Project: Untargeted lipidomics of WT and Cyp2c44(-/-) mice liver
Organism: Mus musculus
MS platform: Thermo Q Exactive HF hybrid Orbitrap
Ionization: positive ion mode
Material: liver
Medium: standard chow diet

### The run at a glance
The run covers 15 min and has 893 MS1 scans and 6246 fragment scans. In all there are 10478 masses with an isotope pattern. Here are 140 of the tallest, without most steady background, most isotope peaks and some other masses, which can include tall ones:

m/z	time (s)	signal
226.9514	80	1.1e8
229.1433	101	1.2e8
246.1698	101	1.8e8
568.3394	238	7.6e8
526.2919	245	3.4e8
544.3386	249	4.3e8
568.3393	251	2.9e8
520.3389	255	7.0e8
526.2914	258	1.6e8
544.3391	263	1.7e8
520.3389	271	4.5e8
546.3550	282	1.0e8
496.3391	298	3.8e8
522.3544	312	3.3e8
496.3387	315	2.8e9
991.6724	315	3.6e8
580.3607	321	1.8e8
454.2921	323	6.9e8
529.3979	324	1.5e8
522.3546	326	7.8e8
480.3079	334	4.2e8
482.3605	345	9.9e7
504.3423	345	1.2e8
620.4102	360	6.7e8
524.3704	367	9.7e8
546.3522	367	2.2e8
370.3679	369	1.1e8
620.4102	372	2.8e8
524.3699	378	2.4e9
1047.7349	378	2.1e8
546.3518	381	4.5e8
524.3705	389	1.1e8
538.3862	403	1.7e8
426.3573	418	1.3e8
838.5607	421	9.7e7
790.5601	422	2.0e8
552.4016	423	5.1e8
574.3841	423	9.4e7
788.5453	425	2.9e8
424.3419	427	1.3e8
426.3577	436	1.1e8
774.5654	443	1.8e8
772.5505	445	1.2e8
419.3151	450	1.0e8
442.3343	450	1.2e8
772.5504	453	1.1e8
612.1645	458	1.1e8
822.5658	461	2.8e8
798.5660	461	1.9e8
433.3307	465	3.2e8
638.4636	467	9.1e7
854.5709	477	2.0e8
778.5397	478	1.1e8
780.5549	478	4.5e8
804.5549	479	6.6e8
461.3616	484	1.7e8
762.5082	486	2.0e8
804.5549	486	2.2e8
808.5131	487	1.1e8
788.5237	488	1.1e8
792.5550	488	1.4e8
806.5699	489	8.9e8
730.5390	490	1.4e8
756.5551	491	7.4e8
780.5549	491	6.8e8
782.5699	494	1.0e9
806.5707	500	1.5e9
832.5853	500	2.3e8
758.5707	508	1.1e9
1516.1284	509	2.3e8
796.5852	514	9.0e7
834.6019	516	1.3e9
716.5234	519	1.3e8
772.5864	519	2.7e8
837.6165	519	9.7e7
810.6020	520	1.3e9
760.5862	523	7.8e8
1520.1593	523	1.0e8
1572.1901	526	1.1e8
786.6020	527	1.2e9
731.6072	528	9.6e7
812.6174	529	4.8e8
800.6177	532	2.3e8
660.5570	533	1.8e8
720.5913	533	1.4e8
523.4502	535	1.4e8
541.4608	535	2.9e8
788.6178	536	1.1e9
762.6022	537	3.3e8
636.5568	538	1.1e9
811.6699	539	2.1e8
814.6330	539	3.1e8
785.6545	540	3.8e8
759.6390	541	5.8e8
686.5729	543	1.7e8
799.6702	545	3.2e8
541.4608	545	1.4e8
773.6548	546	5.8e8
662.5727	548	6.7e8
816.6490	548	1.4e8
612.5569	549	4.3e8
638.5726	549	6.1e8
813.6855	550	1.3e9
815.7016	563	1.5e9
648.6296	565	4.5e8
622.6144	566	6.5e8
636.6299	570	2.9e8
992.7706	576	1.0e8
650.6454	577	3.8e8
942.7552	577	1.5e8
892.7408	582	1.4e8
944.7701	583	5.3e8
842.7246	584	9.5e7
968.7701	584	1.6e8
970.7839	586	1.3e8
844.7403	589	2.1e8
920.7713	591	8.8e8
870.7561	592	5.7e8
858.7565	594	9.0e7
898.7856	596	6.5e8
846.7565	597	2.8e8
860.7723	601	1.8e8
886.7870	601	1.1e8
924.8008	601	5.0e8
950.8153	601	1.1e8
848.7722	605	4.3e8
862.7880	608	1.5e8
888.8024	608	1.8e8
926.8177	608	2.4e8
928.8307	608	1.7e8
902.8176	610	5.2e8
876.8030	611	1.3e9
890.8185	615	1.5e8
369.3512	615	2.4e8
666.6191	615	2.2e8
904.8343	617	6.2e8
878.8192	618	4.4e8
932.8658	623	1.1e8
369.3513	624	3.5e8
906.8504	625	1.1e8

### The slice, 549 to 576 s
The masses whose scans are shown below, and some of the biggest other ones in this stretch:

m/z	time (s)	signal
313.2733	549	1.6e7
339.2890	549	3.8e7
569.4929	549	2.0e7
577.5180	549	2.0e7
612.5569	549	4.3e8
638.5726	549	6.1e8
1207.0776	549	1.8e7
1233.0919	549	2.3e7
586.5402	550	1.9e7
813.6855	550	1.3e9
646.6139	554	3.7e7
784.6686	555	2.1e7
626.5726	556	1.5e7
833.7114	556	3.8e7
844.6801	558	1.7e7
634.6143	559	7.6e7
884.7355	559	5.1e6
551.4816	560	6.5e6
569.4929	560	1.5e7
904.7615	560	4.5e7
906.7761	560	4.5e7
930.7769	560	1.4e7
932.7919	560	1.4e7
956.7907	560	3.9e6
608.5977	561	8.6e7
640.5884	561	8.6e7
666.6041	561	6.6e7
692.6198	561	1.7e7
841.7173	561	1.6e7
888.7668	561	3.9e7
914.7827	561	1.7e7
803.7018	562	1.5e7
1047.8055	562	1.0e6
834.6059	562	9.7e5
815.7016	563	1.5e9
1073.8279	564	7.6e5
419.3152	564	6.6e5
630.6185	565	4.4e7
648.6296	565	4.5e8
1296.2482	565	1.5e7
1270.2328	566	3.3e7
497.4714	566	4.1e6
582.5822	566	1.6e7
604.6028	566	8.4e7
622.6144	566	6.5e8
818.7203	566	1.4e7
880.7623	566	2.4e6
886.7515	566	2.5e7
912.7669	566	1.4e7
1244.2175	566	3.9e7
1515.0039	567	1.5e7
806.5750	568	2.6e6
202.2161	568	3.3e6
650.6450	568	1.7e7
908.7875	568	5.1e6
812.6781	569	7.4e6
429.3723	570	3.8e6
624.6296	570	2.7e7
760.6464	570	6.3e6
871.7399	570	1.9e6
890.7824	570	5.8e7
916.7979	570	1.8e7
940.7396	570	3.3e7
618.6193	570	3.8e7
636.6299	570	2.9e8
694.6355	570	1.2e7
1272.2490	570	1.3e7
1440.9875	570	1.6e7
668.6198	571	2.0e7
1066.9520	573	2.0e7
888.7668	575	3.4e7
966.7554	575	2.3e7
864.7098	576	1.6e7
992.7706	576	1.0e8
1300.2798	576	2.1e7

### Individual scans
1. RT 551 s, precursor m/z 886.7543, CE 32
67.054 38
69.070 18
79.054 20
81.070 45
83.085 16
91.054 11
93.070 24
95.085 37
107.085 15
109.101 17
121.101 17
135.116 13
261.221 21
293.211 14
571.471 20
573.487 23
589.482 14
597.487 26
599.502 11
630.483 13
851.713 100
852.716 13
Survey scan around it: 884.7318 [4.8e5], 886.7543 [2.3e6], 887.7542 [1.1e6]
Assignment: Precursor loses H2O + NH3 to 851.713. Likely formula C55H96O7 ([M+NH4]+, ion C55H100NO7+). (p = 0.87)

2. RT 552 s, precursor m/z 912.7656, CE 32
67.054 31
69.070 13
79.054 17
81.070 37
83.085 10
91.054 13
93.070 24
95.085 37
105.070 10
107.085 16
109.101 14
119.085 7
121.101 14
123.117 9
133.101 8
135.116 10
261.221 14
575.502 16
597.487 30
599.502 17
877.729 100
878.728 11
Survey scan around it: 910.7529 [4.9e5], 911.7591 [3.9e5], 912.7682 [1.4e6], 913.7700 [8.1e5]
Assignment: Precursor loses H2O + NH3 to 877.729. Likely formula C57H98O7 ([M+NH4]+, ion C57H102NO7+). (p = 0.92)

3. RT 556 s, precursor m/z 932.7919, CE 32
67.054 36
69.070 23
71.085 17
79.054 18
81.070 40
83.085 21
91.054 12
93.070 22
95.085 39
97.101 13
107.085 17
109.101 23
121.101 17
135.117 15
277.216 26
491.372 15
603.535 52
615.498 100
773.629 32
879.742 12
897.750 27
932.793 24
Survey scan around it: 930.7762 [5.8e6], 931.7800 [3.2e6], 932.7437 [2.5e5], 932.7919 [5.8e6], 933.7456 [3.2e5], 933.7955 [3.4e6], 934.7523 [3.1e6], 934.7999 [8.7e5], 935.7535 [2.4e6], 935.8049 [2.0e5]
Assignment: Precursor loses H2O + NH3 to 897.750. Tentative composition C57H106NO8+.

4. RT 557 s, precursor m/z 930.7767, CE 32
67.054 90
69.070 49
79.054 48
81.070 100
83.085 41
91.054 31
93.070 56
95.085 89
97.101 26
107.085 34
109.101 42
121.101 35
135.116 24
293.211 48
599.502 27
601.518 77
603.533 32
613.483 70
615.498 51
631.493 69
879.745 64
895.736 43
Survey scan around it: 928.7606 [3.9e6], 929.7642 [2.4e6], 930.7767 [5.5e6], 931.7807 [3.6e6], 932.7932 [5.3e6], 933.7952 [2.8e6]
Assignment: Precursor loses H2O + NH3 to 895.736. Likely formula C57H100O8 ([M+NH4]+, ion C57H104NO8+). (p = 0.84)

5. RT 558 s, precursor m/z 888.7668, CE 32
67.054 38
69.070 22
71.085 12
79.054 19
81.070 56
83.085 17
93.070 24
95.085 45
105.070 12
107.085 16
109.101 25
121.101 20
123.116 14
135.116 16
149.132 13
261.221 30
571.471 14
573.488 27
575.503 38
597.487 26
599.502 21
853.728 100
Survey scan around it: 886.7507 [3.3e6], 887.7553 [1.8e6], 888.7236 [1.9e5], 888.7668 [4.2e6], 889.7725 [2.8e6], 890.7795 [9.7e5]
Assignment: Precursor loses H2O + NH3 to 853.728. Tentative composition C55H102NO7+.

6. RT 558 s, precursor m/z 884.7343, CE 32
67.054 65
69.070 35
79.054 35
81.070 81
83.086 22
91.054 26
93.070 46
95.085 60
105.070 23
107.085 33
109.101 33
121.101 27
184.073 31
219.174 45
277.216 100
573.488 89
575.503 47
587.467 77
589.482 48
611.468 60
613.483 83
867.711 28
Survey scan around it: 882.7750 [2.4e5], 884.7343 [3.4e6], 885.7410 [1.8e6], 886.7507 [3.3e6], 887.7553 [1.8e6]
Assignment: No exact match. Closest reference: TG 52:7 ([M+NH4]+ 866.7232), shifted by +18.0106 (+H2O). Ion formula C55H98NO7+. The formula is firmer than the structure.

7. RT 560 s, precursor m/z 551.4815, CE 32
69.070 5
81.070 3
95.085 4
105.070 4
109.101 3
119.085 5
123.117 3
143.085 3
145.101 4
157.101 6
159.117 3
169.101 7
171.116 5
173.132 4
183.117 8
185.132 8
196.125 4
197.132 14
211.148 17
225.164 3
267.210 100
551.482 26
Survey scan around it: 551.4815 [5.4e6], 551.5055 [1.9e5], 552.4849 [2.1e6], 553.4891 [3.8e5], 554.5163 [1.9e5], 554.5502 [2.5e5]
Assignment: Tentative composition C38H63O2+. (p = 0.55).
Chance of each structure for C38H62O2 [M+H]+: CCCCCCCCCCCCCCCCCC(=O)OCC=C(C)C=CC=C(C)C=CC1=C(C)C=CCC1(C)C (in silico): 18% | none of these: 82%

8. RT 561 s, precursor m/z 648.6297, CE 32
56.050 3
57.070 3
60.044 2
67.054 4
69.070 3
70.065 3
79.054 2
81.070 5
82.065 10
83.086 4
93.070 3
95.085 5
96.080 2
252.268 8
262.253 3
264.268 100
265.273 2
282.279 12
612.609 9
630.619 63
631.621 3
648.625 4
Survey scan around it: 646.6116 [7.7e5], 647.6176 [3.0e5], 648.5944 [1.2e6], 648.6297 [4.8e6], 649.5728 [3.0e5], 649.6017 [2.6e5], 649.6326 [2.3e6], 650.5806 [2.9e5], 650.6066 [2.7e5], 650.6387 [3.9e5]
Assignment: Cer 18:1;O2/24:1, C42H81NO3, [M+H]+; ceramide by its class-specific fragments. Double-bond positions are not determined.

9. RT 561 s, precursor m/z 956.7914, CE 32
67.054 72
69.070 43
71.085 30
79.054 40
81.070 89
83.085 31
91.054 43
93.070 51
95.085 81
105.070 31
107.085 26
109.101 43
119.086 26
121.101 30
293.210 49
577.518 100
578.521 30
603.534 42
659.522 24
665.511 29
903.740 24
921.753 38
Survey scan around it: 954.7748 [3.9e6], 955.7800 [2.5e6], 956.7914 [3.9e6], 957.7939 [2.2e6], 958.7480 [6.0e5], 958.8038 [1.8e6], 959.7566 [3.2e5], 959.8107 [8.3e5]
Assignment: Precursor loses H2O + NH3 to 921.753. By mass alone: 95.085 C7H11+, 93.070 C7H9+, 81.070 C6H9+, 69.070 C5H9+, 67.054 C5H7+.

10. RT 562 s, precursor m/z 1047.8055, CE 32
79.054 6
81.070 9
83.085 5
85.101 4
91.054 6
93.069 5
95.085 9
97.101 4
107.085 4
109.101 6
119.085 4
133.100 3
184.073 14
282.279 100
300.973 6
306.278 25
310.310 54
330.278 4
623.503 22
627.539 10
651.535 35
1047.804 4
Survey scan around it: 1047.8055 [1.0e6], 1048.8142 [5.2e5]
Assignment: By mass alone: 109.101 C8H13+, 95.085 C7H11+, 91.054 C7H7+, 81.070 C6H9+, 79.054 C6H7+.

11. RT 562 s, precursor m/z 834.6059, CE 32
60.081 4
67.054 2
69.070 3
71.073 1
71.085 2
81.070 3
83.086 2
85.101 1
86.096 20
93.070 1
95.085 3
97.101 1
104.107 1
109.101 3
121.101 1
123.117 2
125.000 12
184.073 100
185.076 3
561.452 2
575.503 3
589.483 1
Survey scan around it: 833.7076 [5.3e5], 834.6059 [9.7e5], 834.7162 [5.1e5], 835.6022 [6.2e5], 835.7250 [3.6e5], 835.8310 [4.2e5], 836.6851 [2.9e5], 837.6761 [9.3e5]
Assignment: [M+H]+ of PC 40:6, C48H84NO8P (rule-based lipid annotation). Only the total of carbons and double bonds is known.

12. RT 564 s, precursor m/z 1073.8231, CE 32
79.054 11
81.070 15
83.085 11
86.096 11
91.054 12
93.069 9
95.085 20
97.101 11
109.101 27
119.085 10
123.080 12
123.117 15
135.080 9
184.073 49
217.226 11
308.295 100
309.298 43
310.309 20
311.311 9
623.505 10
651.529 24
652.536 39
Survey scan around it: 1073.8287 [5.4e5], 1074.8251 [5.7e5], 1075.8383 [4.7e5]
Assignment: By mass alone: 109.101 C8H13+, 97.101 C7H13+, 95.085 C7H11+, 91.054 C7H7+, 81.070 C6H9+.

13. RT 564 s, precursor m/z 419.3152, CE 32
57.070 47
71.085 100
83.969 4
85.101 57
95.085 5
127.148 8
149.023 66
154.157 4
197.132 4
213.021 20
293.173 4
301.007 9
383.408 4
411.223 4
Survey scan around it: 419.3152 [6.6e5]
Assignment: Likely formula C26H42O4 ([M+H]+, ion C26H43O4+). (p = 0.95) Class: Benzene and substituted derivatives.

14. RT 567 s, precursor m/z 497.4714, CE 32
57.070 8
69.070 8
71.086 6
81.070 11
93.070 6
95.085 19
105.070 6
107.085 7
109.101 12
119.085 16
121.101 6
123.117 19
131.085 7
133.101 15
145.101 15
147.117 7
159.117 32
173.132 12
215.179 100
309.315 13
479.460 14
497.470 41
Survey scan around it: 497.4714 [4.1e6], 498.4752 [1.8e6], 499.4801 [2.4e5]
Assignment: Precursor loses H2O to 479.460. Tentative composition C35H61O+. (p = 0.62)

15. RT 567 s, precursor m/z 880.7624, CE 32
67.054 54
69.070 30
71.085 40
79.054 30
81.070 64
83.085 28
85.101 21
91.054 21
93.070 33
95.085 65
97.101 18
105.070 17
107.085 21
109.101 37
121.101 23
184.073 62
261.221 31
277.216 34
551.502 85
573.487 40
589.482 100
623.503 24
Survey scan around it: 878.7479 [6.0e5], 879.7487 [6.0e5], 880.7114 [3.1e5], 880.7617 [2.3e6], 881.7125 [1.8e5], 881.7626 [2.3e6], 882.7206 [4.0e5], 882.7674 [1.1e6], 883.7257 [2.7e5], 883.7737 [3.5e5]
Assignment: By mass alone: 109.101 C8H13+, 95.085 C7H11+, 81.070 C6H9+, 71.085 C5H11+, 67.054 C5H7+.

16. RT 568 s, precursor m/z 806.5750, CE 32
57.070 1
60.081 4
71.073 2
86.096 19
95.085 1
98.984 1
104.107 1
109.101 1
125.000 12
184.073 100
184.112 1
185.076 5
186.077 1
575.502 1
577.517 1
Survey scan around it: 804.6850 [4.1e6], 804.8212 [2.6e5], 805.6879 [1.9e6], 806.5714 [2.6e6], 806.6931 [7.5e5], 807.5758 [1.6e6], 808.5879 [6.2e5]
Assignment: [M+H]+ of PC 38:6, C46H80NO8P. (p = 0.99)

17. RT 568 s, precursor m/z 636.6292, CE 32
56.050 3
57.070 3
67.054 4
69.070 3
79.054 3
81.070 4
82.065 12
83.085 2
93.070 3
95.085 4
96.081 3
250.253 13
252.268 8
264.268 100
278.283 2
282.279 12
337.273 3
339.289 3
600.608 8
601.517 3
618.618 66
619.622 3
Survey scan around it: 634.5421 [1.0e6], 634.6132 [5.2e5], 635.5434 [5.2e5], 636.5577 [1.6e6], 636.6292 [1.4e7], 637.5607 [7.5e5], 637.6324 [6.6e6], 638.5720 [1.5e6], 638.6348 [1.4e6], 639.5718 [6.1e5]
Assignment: Level 3: Cer 18:1;O2/23:0 | C41H81NO3 | [M+H]+.

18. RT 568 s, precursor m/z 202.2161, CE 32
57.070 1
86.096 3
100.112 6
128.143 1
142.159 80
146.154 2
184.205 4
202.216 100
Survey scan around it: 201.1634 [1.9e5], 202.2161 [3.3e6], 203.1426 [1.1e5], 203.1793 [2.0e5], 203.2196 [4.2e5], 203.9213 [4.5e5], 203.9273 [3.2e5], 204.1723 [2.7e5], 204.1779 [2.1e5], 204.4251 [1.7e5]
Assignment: Likely formula C12H27NO ([M+H]+, ion C12H28NO+). (p = 0.97).
Chance of each structure for C12H27NO [M+H]+: 4-(dibutylamino)butan-2-ol, CCCCN(CCCC)CCC(C)O (in silico): 16% | none of these: 84%

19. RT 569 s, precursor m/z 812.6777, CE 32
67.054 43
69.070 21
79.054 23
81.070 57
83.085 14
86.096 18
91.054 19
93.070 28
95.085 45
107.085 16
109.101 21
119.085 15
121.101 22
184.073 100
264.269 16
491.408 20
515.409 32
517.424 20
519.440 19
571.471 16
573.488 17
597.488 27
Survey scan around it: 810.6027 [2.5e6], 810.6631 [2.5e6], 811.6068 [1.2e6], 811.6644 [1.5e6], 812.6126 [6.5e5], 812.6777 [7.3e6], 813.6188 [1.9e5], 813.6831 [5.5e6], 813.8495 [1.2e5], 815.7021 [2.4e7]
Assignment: Level 4: C51H90NO6+.

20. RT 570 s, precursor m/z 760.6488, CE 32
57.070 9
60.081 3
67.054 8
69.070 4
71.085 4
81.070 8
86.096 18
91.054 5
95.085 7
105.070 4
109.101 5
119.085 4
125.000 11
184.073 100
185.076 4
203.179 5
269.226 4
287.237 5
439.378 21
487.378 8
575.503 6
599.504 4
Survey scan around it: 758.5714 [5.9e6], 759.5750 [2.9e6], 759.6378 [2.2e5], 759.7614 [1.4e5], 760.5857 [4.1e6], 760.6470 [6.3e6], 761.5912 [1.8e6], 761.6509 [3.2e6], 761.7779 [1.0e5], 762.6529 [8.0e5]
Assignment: Level 4: C47H86NO6+.

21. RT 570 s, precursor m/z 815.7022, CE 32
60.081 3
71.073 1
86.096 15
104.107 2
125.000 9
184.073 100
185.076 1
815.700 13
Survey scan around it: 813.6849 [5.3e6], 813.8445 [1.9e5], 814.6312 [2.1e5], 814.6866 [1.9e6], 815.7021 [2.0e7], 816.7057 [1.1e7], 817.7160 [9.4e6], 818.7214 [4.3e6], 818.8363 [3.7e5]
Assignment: Lipid: SM 42:1;O2 (C47H95N2O6P, [M+H]+).

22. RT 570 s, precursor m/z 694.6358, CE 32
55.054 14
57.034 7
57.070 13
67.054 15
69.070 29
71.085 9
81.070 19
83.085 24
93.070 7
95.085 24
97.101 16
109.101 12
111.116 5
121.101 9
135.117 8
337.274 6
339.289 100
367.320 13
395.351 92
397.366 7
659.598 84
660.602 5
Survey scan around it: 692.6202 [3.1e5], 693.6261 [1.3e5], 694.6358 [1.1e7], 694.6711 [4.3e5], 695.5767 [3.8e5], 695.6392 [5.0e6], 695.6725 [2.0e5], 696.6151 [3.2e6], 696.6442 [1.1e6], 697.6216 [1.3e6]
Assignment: Level 3: DG 18:1_22:1 | C43H80O5 | [M+NH4]+. Double-bond positions are not determined.

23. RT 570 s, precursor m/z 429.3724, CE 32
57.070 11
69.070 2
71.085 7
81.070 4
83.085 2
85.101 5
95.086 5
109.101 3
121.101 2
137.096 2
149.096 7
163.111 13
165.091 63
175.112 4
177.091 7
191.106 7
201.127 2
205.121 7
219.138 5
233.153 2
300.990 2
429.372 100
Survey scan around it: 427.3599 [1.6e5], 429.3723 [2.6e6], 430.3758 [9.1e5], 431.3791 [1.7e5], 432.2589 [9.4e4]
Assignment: Ion formula C29H49O2+; adduct and structure open. (p = 0.99) Class: Prenol lipids.

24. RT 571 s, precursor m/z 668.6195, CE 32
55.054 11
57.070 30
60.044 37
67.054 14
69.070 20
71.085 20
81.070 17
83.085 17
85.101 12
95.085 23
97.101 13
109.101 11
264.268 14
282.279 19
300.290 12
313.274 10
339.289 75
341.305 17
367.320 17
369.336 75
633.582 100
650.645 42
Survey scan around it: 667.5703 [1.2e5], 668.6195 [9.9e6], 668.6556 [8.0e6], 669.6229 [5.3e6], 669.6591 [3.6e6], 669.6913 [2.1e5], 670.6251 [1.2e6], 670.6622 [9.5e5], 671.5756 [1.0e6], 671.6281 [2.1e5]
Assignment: Ion formula C41H82NO5+; adduct and structure open. (p = 1.00) Class: Glycerolipids.

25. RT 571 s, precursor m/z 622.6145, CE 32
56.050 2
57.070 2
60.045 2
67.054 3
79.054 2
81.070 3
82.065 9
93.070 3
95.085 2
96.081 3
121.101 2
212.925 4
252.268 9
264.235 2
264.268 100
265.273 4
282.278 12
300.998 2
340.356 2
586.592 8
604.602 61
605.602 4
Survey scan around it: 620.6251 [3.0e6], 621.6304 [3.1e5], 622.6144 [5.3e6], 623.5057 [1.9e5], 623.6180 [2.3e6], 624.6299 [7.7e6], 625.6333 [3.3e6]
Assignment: Cer 18:1;O2/22:0, C40H79NO3, [M+H]+; ceramide by its class-specific fragments.

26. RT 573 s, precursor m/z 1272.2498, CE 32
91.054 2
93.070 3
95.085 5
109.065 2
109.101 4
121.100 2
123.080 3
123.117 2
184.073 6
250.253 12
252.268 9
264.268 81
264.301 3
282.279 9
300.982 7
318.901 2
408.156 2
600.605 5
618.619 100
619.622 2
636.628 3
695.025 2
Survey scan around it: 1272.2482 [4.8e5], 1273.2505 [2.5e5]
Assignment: Comes out with scan 17, and together they fit one molecule, C41H81NO3, as [M+H]+ there and [2M+H]+ here. The ion is then C82H163N2O6+.

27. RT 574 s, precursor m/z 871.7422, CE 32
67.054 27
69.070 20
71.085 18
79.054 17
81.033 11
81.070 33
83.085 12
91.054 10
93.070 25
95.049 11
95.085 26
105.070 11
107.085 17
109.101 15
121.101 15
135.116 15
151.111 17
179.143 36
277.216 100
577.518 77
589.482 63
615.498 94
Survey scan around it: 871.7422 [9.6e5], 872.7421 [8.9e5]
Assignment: By mass alone: 95.085 C7H11+, 93.070 C7H9+, 81.070 C6H9+, 69.070 C5H9+, 67.054 C5H7+.

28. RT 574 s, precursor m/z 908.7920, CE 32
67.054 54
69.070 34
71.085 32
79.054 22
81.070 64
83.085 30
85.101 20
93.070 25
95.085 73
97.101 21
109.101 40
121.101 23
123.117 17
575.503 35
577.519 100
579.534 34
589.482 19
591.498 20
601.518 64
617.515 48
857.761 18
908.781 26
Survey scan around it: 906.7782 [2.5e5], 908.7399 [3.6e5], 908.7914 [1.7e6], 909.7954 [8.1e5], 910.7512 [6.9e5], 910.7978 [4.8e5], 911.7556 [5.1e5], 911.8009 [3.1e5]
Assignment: By mass alone: 109.101 C8H13+, 95.085 C7H11+, 81.070 C6H9+, 69.070 C5H9+, 67.054 C5H7+.

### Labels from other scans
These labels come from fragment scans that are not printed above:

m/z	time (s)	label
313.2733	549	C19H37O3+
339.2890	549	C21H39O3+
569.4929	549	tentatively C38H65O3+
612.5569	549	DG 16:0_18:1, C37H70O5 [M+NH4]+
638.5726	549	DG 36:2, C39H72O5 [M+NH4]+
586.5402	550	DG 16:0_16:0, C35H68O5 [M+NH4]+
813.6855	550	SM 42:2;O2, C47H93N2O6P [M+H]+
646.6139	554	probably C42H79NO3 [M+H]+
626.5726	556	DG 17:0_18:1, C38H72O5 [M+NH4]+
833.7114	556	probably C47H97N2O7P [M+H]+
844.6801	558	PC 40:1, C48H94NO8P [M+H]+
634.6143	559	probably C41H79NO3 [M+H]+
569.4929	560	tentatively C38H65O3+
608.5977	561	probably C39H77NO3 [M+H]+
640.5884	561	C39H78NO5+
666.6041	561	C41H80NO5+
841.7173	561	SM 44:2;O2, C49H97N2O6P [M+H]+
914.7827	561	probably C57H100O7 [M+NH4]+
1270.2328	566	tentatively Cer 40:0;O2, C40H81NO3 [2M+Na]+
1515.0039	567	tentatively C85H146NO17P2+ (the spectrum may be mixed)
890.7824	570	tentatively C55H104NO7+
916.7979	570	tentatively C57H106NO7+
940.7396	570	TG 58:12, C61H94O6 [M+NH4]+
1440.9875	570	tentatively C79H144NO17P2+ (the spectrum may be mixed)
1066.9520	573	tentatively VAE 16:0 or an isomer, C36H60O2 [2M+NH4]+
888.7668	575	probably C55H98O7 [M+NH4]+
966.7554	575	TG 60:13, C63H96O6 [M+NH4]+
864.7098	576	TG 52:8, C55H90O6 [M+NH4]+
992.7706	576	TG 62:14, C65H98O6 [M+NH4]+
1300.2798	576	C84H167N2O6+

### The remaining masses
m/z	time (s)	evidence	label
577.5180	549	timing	probably [M+H-H2O]+ of the molecule that gives 612.5569 (DG 16:0_18:1)
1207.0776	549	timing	probably [2M+NH4]+ of the molecule that gives 612.5569 (DG 16:0_18:1)
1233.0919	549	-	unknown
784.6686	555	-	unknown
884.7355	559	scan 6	C55H98NO7+
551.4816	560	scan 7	tentatively C38H63O2+
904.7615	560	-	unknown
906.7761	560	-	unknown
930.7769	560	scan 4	probably C57H100O8 [M+NH4]+
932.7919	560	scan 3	tentatively C57H106NO8+
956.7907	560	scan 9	unknown
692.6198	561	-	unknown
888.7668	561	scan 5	tentatively C55H102NO7+
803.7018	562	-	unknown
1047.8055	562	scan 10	unknown
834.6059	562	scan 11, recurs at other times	PC 40:6, C48H84NO8P [M+H]+ (perhaps background, or a peak's tail)
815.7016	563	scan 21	SM 42:1;O2, C47H95N2O6P [M+H]+
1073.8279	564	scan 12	unknown
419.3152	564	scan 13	probably C26H42O4 [M+H]+
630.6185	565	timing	probably [M+H-H2O]+ of the molecule that gives 648.6296 (Cer 18:1;O2/24:1)
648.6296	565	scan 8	Cer 18:1;O2/24:1, C42H81NO3 [M+H]+
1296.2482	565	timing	probably [2M+H]+ of the molecule that gives 648.6296 (Cer 18:1;O2/24:1)
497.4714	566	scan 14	tentatively C35H61O+
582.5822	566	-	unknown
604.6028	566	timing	probably [M+H-H2O]+ of the molecule that gives 622.6144 (Cer 18:1;O2/22:0)
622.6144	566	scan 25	Cer 18:1;O2/22:0, C40H79NO3 [M+H]+
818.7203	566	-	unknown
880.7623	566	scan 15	unknown
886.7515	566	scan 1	probably C55H96O7 [M+NH4]+
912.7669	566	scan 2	probably C57H98O7 [M+NH4]+
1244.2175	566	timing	probably [2M+H]+ of the molecule that gives 622.6144 (Cer 18:1;O2/22:0)
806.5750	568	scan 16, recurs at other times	PC 38:6, C46H80NO8P [M+H]+ (perhaps background, or a peak's tail)
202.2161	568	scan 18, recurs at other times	probably C12H27NO [M+H]+ (perhaps background, or a peak's tail)
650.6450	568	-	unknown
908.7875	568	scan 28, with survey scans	probably an isotope peak of 906.7769
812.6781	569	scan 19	C51H90NO6+
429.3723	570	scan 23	C29H49O2+
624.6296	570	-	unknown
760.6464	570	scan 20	C47H86NO6+
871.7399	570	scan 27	unknown
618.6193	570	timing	probably [M+H-H2O]+ of the molecule that gives 636.6299 (Cer 18:1;O2/23:0)
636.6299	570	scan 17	Cer 18:1;O2/23:0, C41H81NO3 [M+H]+
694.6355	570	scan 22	DG 18:1_22:1, C43H80O5 [M+NH4]+
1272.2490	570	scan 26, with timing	probably [2M+H]+ of the molecule that gives 636.6299 (Cer 18:1;O2/23:0)
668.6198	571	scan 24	C41H82NO5+

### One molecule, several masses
- At 549 s, 3 masses probably come from one molecule, DG 16:0_18:1 (C37H70O5): 612.5569 [M+NH4]+, 577.5180 [M+H-H2O]+ and 1207.0776 [2M+NH4]+.
- At 565 s, 3 masses probably come from one molecule, Cer 18:1;O2/24:1 (C42H81NO3): 648.6296 [M+H]+, 630.6185 [M+H-H2O]+ and 1296.2482 [2M+H]+.
- At 566 s, 3 masses probably come from one molecule, Cer 18:1;O2/22:0 (C40H79NO3): 622.6144 [M+H]+, 604.6028 [M+H-H2O]+ and 1244.2175 [2M+H]+.
- At 570 s, 3 masses probably come from one molecule, Cer 18:1;O2/23:0 (C41H81NO3): 636.6299 [M+H]+, 618.6193 [M+H-H2O]+ and 1272.2490 [2M+H]+.